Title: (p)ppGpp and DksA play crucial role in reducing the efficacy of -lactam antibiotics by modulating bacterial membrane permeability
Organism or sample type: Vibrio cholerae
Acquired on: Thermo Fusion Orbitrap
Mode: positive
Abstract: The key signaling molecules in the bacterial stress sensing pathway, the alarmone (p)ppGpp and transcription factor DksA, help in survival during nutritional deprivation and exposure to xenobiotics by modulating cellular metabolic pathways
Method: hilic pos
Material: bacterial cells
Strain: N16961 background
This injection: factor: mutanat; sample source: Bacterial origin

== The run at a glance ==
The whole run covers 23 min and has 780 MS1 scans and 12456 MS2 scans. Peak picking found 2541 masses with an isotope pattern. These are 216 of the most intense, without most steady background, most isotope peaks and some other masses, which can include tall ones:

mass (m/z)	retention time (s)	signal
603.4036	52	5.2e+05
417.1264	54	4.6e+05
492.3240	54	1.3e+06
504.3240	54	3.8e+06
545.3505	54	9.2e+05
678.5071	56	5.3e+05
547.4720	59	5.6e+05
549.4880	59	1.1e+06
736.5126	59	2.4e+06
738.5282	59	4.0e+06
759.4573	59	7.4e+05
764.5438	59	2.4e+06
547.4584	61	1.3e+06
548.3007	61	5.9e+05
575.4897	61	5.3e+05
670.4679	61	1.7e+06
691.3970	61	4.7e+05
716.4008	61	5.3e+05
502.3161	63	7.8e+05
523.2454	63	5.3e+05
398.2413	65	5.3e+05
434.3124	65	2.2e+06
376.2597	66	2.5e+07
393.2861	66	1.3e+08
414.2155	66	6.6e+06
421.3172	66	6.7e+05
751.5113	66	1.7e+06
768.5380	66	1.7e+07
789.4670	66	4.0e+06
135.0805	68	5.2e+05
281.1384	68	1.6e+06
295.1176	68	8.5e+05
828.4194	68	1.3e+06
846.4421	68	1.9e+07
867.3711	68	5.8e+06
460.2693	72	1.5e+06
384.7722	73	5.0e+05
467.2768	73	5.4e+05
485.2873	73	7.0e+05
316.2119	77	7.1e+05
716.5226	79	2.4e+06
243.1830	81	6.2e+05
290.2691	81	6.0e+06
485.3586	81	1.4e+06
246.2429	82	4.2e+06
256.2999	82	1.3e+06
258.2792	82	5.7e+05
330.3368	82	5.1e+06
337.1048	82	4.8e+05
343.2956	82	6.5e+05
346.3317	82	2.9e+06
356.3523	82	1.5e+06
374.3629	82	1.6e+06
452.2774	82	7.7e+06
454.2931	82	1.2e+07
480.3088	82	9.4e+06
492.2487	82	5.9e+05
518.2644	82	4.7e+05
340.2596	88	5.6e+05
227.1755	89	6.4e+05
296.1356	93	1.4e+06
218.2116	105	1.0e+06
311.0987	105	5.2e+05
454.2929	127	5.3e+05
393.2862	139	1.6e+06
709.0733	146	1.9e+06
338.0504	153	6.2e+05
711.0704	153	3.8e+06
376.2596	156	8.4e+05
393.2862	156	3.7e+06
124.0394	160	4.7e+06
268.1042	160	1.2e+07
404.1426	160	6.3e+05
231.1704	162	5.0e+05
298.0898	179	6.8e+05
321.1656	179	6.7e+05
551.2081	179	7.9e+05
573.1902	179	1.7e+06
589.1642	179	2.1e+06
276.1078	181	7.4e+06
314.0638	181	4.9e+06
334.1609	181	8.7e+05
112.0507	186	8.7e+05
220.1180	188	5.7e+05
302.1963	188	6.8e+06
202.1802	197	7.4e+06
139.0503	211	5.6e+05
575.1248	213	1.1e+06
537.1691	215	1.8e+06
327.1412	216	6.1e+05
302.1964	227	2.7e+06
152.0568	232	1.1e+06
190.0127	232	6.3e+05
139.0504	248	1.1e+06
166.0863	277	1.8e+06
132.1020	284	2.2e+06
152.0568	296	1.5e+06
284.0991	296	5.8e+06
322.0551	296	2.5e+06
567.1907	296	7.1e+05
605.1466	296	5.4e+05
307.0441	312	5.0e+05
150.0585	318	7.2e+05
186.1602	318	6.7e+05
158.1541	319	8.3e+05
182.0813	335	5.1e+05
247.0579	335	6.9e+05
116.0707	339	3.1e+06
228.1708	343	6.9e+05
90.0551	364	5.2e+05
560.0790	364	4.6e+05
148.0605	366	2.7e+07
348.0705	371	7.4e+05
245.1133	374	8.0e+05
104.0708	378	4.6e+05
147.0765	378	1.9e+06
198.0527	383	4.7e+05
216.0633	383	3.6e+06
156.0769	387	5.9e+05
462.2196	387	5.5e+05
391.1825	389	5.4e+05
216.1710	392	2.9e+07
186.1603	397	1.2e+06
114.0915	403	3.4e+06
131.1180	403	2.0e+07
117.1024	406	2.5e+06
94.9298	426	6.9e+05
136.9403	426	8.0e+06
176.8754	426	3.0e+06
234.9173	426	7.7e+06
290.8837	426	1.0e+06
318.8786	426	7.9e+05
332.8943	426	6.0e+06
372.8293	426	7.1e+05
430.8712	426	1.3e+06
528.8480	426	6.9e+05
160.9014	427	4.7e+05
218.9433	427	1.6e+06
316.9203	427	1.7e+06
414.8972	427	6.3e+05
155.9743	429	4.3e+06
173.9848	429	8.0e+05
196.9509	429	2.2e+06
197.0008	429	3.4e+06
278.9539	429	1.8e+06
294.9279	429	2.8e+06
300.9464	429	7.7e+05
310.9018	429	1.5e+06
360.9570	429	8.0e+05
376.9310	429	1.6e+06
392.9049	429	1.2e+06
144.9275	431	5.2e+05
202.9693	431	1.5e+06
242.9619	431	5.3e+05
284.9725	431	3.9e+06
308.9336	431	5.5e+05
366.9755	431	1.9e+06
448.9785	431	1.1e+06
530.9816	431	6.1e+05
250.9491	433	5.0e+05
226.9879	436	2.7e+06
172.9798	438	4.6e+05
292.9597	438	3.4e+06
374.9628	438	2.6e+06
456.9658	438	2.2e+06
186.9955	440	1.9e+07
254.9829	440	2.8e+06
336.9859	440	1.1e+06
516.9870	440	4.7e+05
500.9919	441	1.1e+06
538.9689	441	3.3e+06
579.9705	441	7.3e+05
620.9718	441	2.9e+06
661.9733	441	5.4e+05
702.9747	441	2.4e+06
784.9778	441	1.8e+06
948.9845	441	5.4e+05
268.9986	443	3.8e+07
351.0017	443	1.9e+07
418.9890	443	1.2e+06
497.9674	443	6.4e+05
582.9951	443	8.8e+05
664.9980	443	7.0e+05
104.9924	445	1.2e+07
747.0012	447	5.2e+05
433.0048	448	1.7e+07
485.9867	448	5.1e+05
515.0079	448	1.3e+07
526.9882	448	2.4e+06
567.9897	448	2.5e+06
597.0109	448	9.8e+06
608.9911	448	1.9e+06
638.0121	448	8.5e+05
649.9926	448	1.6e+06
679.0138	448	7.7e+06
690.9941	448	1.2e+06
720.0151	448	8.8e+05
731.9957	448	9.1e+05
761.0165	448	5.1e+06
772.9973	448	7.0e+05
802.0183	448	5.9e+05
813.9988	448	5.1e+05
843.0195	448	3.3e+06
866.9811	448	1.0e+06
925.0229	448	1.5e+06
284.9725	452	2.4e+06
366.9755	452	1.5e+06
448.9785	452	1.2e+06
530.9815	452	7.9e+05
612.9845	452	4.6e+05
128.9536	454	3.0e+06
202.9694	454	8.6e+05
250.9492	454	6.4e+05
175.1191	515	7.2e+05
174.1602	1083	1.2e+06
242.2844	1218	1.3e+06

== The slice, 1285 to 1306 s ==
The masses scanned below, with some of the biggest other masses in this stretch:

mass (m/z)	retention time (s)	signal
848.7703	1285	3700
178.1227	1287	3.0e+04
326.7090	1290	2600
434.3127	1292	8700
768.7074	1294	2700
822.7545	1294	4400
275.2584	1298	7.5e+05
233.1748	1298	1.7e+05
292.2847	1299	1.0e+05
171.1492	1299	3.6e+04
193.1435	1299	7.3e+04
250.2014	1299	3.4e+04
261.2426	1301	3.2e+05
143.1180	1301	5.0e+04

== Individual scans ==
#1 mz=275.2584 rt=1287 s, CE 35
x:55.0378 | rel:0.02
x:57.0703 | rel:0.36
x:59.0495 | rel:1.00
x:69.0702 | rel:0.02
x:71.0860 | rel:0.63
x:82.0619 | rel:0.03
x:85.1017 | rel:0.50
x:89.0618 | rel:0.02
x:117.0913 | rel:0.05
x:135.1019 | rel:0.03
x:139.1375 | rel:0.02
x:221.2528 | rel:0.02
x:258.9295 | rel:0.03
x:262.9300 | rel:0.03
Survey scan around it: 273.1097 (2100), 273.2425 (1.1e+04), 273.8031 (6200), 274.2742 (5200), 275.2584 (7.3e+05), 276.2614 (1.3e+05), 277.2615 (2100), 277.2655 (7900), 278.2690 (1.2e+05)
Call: C16H35O3+; most likely C16H34O3 as [M+H]+. No structure assigned. (p = 0.99).
Annotated peaks:
57.0703 = C4H9+
59.0495 = C3H7O+
71.0860 = C5H11+
85.1017 = C6H13+
117.0913 = C6H13O2+
Ranked candidates for C16H34O3 [M+H]+:
11% 1-(1-decoxypropan-2-yloxy)propan-2-ol, CCCCCCCCCCOCC(C)OCC(C)O
8% CC(C)CCCC(C)CCOCC(C)OCC(C)O (in silico)
81% other

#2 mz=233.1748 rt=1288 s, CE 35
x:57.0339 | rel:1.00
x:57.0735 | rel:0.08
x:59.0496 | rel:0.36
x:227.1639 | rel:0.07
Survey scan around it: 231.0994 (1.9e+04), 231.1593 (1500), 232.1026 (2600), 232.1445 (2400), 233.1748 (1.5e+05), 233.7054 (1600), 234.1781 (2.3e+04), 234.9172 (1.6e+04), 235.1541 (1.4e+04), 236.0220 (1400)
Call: Composition C12H25O4+; not identified further. (p = 0.94).
Annotated peaks:
57.0339 = C3H5O+
59.0496 = C3H7O+

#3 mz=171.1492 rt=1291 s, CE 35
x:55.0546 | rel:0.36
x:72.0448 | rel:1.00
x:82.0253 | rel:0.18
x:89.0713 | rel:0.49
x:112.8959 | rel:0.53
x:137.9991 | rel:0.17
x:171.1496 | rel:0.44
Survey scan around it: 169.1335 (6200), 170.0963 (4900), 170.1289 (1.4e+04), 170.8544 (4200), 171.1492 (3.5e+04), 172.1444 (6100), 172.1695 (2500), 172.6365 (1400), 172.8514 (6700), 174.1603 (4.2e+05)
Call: C9H19N2O+; most likely C9H18N2O as [M+H]+. No structure assigned. (p = 0.95).
Annotated peaks:
55.0546 = C4H7+
72.0448 = C3H6NO+
89.0713 = C3H9N2O+
171.1496 = precursor
Ranked candidates for C9H18N2O [M+H]+:
25% 3-Cyclohexyl-1,1-dimethylurea, CN(C)C(=O)NC1CCCCC1
75% other

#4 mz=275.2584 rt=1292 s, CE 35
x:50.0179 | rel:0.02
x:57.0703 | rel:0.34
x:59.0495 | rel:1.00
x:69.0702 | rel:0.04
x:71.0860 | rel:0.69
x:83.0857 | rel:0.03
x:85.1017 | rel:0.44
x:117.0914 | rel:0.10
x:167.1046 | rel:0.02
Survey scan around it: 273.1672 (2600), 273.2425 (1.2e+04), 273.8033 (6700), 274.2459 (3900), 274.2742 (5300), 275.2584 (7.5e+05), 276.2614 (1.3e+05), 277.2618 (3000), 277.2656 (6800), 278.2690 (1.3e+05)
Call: C16H35O3+; most likely C16H34O3 as [M+H]+. No structure assigned. (p = 0.99).
Annotated peaks:
57.0703 = C4H9+
59.0495 = C3H7O+
69.0702 = C5H9+
71.0860 = C5H11+
85.1017 = C6H13+
117.0914 = C6H13O2+
Ranked candidates for C16H34O3 [M+H]+:
11% 1-(1-decoxypropan-2-yloxy)propan-2-ol, CCCCCCCCCCOCC(C)OCC(C)O
8% CC(C)CCCC(C)CCOCC(C)OCC(C)O (in silico)
81% other

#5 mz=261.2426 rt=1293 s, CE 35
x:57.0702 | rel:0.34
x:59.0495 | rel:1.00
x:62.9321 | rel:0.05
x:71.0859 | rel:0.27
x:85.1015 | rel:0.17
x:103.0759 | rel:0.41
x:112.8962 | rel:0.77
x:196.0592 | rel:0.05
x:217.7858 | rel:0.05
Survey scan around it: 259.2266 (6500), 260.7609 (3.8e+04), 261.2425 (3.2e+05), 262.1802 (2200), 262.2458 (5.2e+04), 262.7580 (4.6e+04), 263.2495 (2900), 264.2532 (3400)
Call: C15H33O3+; most likely C15H32O3 as [M+H]+. No structure assigned. (p = 0.97). Likely class: Organooxygen compounds.
Annotated peaks:
57.0702 = C4H9+
59.0495 = C3H7O+
71.0859 = C5H11+
85.1015 = C6H13+
103.0759 = C5H11O2+
Ranked candidates for C15H32O3 [M+H]+:
45% 1-[2-(2-methoxyethoxy)ethoxy]decane, CCCCCCCCCCOCCOCCOC
55% other

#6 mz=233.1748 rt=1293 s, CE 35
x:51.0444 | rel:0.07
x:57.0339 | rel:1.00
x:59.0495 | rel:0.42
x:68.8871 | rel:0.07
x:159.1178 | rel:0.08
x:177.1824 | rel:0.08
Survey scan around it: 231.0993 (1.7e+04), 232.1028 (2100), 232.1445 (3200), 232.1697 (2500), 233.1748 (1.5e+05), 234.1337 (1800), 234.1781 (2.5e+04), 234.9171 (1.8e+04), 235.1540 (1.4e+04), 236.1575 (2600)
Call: Composition C12H25O4+; not identified further. (p = 0.98).
Annotated peaks:
57.0339 = C3H5O+
59.0495 = C3H7O+
Ranked candidates:
5% C=CCOCC(C)OCC(C)OCC(C)O as [M+H]+
5% Tetrapropylene glycol, CC(O)COC(C)COC(C)COC(C)CO as [M+H-H2O]+
90% other

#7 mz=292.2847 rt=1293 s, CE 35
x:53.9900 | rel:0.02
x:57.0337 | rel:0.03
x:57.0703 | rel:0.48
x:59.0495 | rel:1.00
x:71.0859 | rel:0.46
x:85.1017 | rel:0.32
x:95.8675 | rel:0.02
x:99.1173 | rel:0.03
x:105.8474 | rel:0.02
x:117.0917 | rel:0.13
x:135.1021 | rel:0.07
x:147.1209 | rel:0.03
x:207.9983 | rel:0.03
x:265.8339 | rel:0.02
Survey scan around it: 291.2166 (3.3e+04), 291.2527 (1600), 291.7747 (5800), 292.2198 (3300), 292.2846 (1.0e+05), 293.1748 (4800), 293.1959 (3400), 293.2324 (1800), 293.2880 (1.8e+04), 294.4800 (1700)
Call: C16H38NO3+; most likely C16H34O3 as [M+NH4]+. No structure assigned. (p = 0.95).
Annotated peaks:
57.0703 = C4H9+
59.0495 = C3H7O+
71.0859 = C5H11+
85.1017 = C6H13+
117.0917 = C6H13O2+
135.1021 = C6H15O3+

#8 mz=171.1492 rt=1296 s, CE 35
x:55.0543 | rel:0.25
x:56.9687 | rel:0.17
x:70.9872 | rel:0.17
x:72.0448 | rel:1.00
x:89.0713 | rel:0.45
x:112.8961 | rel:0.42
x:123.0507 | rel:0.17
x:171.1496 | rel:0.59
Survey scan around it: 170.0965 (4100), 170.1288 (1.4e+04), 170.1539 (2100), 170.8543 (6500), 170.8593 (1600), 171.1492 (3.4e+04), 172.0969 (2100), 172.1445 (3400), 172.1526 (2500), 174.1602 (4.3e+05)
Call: C9H19N2O+; most likely C9H18N2O as [M+H]+. No structure assigned. (p = 0.94).
Annotated peaks:
55.0543 = C4H7+
72.0448 = C3H6NO+
89.0713 = C3H9N2O+
171.1496 = precursor
Ranked candidates for C9H18N2O [M+H]+:
25% 3-Cyclohexyl-1,1-dimethylurea, CN(C)C(=O)NC1CCCCC1
75% other

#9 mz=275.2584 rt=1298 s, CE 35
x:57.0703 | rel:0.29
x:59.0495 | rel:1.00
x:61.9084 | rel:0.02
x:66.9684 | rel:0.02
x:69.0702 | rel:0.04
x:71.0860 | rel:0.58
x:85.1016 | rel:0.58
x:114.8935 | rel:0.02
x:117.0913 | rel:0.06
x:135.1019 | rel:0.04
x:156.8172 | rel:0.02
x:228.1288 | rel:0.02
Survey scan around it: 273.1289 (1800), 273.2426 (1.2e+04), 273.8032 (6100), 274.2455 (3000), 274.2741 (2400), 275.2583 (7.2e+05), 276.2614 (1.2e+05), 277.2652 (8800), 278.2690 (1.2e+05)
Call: C16H35O3+; most likely C16H34O3 as [M+H]+. No structure assigned. (p = 0.99).
Annotated peaks:
57.0703 = C4H9+
59.0495 = C3H7O+
71.0860 = C5H11+
85.1016 = C6H13+
117.0913 = C6H13O2+
Ranked candidates for C16H34O3 [M+H]+:
11% 1-(1-decoxypropan-2-yloxy)propan-2-ol, CCCCCCCCCCOCC(C)OCC(C)O
8% CC(C)CCCC(C)CCOCC(C)OCC(C)O (in silico)
81% other

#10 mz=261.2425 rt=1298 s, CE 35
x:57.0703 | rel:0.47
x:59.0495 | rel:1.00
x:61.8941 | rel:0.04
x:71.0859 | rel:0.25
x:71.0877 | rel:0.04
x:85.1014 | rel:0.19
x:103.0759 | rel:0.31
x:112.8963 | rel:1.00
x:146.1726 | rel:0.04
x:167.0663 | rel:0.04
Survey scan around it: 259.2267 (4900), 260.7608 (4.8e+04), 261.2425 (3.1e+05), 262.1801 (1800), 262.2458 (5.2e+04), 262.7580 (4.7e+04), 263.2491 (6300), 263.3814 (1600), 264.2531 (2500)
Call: C15H33O3+; most likely C15H32O3 as [M+H]+. No structure assigned. (p = 0.96).
Annotated peaks:
57.0703 = C4H9+
59.0495 = C3H7O+
71.0859 = C5H11+
85.1014 = C6H13+
103.0759 = C5H11O2+
Ranked candidates for C15H32O3 [M+H]+:
45% 1-[2-(2-methoxyethoxy)ethoxy]decane, CCCCCCCCCCOCCOCCOC
55% other

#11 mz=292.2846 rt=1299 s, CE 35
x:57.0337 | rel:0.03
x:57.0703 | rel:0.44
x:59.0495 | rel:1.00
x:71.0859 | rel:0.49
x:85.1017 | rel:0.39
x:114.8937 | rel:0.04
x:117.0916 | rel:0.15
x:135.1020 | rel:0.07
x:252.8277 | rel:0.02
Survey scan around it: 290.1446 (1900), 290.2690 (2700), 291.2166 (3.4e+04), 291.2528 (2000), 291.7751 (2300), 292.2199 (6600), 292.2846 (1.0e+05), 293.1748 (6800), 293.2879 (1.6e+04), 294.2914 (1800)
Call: C16H38NO3+; most likely C16H34O3 as [M+NH4]+. No structure assigned. (p = 0.95).
Annotated peaks:
57.0703 = C4H9+
59.0495 = C3H7O+
71.0859 = C5H11+
85.1017 = C6H13+
117.0916 = C6H13O2+
135.1020 = C6H15O3+

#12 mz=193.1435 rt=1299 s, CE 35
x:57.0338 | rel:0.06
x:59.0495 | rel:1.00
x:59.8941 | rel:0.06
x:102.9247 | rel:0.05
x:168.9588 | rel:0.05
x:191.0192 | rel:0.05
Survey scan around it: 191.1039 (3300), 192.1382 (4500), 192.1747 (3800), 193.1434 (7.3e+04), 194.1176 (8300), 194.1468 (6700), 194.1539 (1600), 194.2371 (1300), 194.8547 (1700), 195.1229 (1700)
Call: Composition C9H21O4+; not identified further. (p = 0.93).
Annotated peaks:
57.0338 = C3H5O+
59.0495 = C3H7O+
Ranked candidates for C9H20O4 [M+H]+:
26% 2-[2-(2-hydroxypropoxy)propoxy]propan-1-ol, CC(O)COC(C)COC(C)CO
4% CC(CO)OCCCOCCCO (in silico)
3% CCOCCC(OCC)OCCO (in silico)
67% other

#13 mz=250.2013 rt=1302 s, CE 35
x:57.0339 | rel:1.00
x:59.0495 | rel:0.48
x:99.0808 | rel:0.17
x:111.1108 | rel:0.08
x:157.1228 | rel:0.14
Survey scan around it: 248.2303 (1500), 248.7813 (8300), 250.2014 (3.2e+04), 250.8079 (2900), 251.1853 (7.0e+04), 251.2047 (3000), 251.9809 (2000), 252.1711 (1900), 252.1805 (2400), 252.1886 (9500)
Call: Tentative composition C12H28NO4+. (p = 0.67).
Annotated peaks:
57.0339 = C3H5O+
59.0495 = C3H7O+
99.0808 = C6H11O+
157.1228 = C9H17O2+

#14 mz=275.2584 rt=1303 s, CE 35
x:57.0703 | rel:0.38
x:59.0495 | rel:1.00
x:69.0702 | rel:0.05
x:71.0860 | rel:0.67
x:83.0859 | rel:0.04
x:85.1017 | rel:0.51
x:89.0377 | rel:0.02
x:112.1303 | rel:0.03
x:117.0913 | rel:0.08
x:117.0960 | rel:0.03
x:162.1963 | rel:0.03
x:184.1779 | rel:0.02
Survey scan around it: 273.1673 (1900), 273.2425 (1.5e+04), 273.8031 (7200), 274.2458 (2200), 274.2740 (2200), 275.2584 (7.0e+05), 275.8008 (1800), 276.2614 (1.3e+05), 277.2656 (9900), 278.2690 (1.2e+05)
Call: C16H35O3+; most likely C16H34O3 as [M+H]+. No structure assigned. (p = 0.99).
Annotated peaks:
57.0703 = C4H9+
59.0495 = C3H7O+
69.0702 = C5H9+
71.0860 = C5H11+
85.1017 = C6H13+
117.0913 = C6H13O2+
Ranked candidates for C16H34O3 [M+H]+:
11% 1-(1-decoxypropan-2-yloxy)propan-2-ol, CCCCCCCCCCOCC(C)OCC(C)O
8% CC(C)CCCC(C)CCOCC(C)OCC(C)O (in silico)
81% other

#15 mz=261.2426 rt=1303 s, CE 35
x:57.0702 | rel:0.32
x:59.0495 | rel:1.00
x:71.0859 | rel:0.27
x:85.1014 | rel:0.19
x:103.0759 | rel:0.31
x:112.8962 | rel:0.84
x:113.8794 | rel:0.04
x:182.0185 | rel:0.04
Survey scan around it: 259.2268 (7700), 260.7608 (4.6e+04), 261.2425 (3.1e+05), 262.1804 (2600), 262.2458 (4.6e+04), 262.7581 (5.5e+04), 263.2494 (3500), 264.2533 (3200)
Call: C15H33O3+; most likely C15H32O3 as [M+H]+. No structure assigned. (p = 0.97).
Annotated peaks:
57.0702 = C4H9+
59.0495 = C3H7O+
71.0859 = C5H11+
85.1014 = C6H13+
103.0759 = C5H11O2+
Ranked candidates for C15H32O3 [M+H]+:
45% 1-[2-(2-methoxyethoxy)ethoxy]decane, CCCCCCCCCCOCCOCCOC
55% other

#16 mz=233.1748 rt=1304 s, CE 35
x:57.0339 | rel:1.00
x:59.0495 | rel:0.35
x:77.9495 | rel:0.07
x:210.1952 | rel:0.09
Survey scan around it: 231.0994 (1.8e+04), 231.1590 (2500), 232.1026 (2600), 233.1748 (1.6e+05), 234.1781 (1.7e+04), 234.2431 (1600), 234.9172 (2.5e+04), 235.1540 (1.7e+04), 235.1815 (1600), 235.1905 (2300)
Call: Composition C12H25O4+; not identified further. (p = 0.98).
Annotated peaks:
57.0339 = C3H5O+
59.0495 = C3H7O+
Ranked candidates:
7% CC=COC(C)COCC(C)OCC(C)O as [M+H]+ (in silico)
5% Tetrapropylene glycol, CC(O)COC(C)COC(C)COC(C)CO as [M+H-H2O]+
4% CC=COCC(C)OCC(C)OCC(C)O as [M+H]+
84% other

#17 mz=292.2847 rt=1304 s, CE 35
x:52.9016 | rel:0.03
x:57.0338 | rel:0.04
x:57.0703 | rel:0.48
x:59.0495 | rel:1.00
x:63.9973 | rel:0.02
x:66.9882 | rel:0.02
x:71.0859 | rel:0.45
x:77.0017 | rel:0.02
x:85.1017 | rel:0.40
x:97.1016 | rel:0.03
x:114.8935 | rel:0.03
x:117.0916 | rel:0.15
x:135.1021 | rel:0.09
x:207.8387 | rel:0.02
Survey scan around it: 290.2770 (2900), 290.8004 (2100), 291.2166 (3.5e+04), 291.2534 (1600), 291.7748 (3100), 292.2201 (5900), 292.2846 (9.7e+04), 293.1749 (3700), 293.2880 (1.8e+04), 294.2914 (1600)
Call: C16H38NO3+; most likely C16H34O3 as [M+NH4]+. No structure assigned. (p = 0.95).
Annotated peaks:
57.0703 = C4H9+
59.0495 = C3H7O+
71.0859 = C5H11+
85.1017 = C6H13+
117.0916 = C6H13O2+
135.1021 = C6H15O3+

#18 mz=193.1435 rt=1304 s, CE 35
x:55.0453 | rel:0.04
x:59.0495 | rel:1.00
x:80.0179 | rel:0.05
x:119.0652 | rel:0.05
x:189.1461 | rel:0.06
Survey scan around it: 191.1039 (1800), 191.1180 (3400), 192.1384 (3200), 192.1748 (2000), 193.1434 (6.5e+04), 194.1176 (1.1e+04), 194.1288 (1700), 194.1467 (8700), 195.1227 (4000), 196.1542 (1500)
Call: Composition C9H21O4+; not identified further. (p = 0.97).
Annotated peaks:
59.0495 = C3H7O+

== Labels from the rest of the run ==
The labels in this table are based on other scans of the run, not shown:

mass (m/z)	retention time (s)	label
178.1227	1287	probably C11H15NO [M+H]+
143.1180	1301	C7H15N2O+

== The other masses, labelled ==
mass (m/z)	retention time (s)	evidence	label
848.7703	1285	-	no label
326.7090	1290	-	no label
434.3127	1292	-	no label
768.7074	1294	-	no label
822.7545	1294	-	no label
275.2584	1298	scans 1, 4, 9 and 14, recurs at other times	probably C16H34O3 [M+H]+ (perhaps background, or a peak's tail)
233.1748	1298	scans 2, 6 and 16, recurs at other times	C12H25O4+ (perhaps background, or a peak's tail)
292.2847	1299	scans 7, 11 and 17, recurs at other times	probably C16H34O3 [M+NH4]+ (perhaps background, or a peak's tail)
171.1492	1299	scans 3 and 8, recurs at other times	probably C9H18N2O [M+H]+ (perhaps background, or a peak's tail)
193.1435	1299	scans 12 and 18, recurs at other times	C9H21O4+ (perhaps background, or a peak's tail)
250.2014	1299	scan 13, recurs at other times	tentatively C12H28NO4+ (perhaps background, or a peak's tail)
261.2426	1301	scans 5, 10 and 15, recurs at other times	probably C15H32O3 [M+H]+ (perhaps background, or a peak's tail)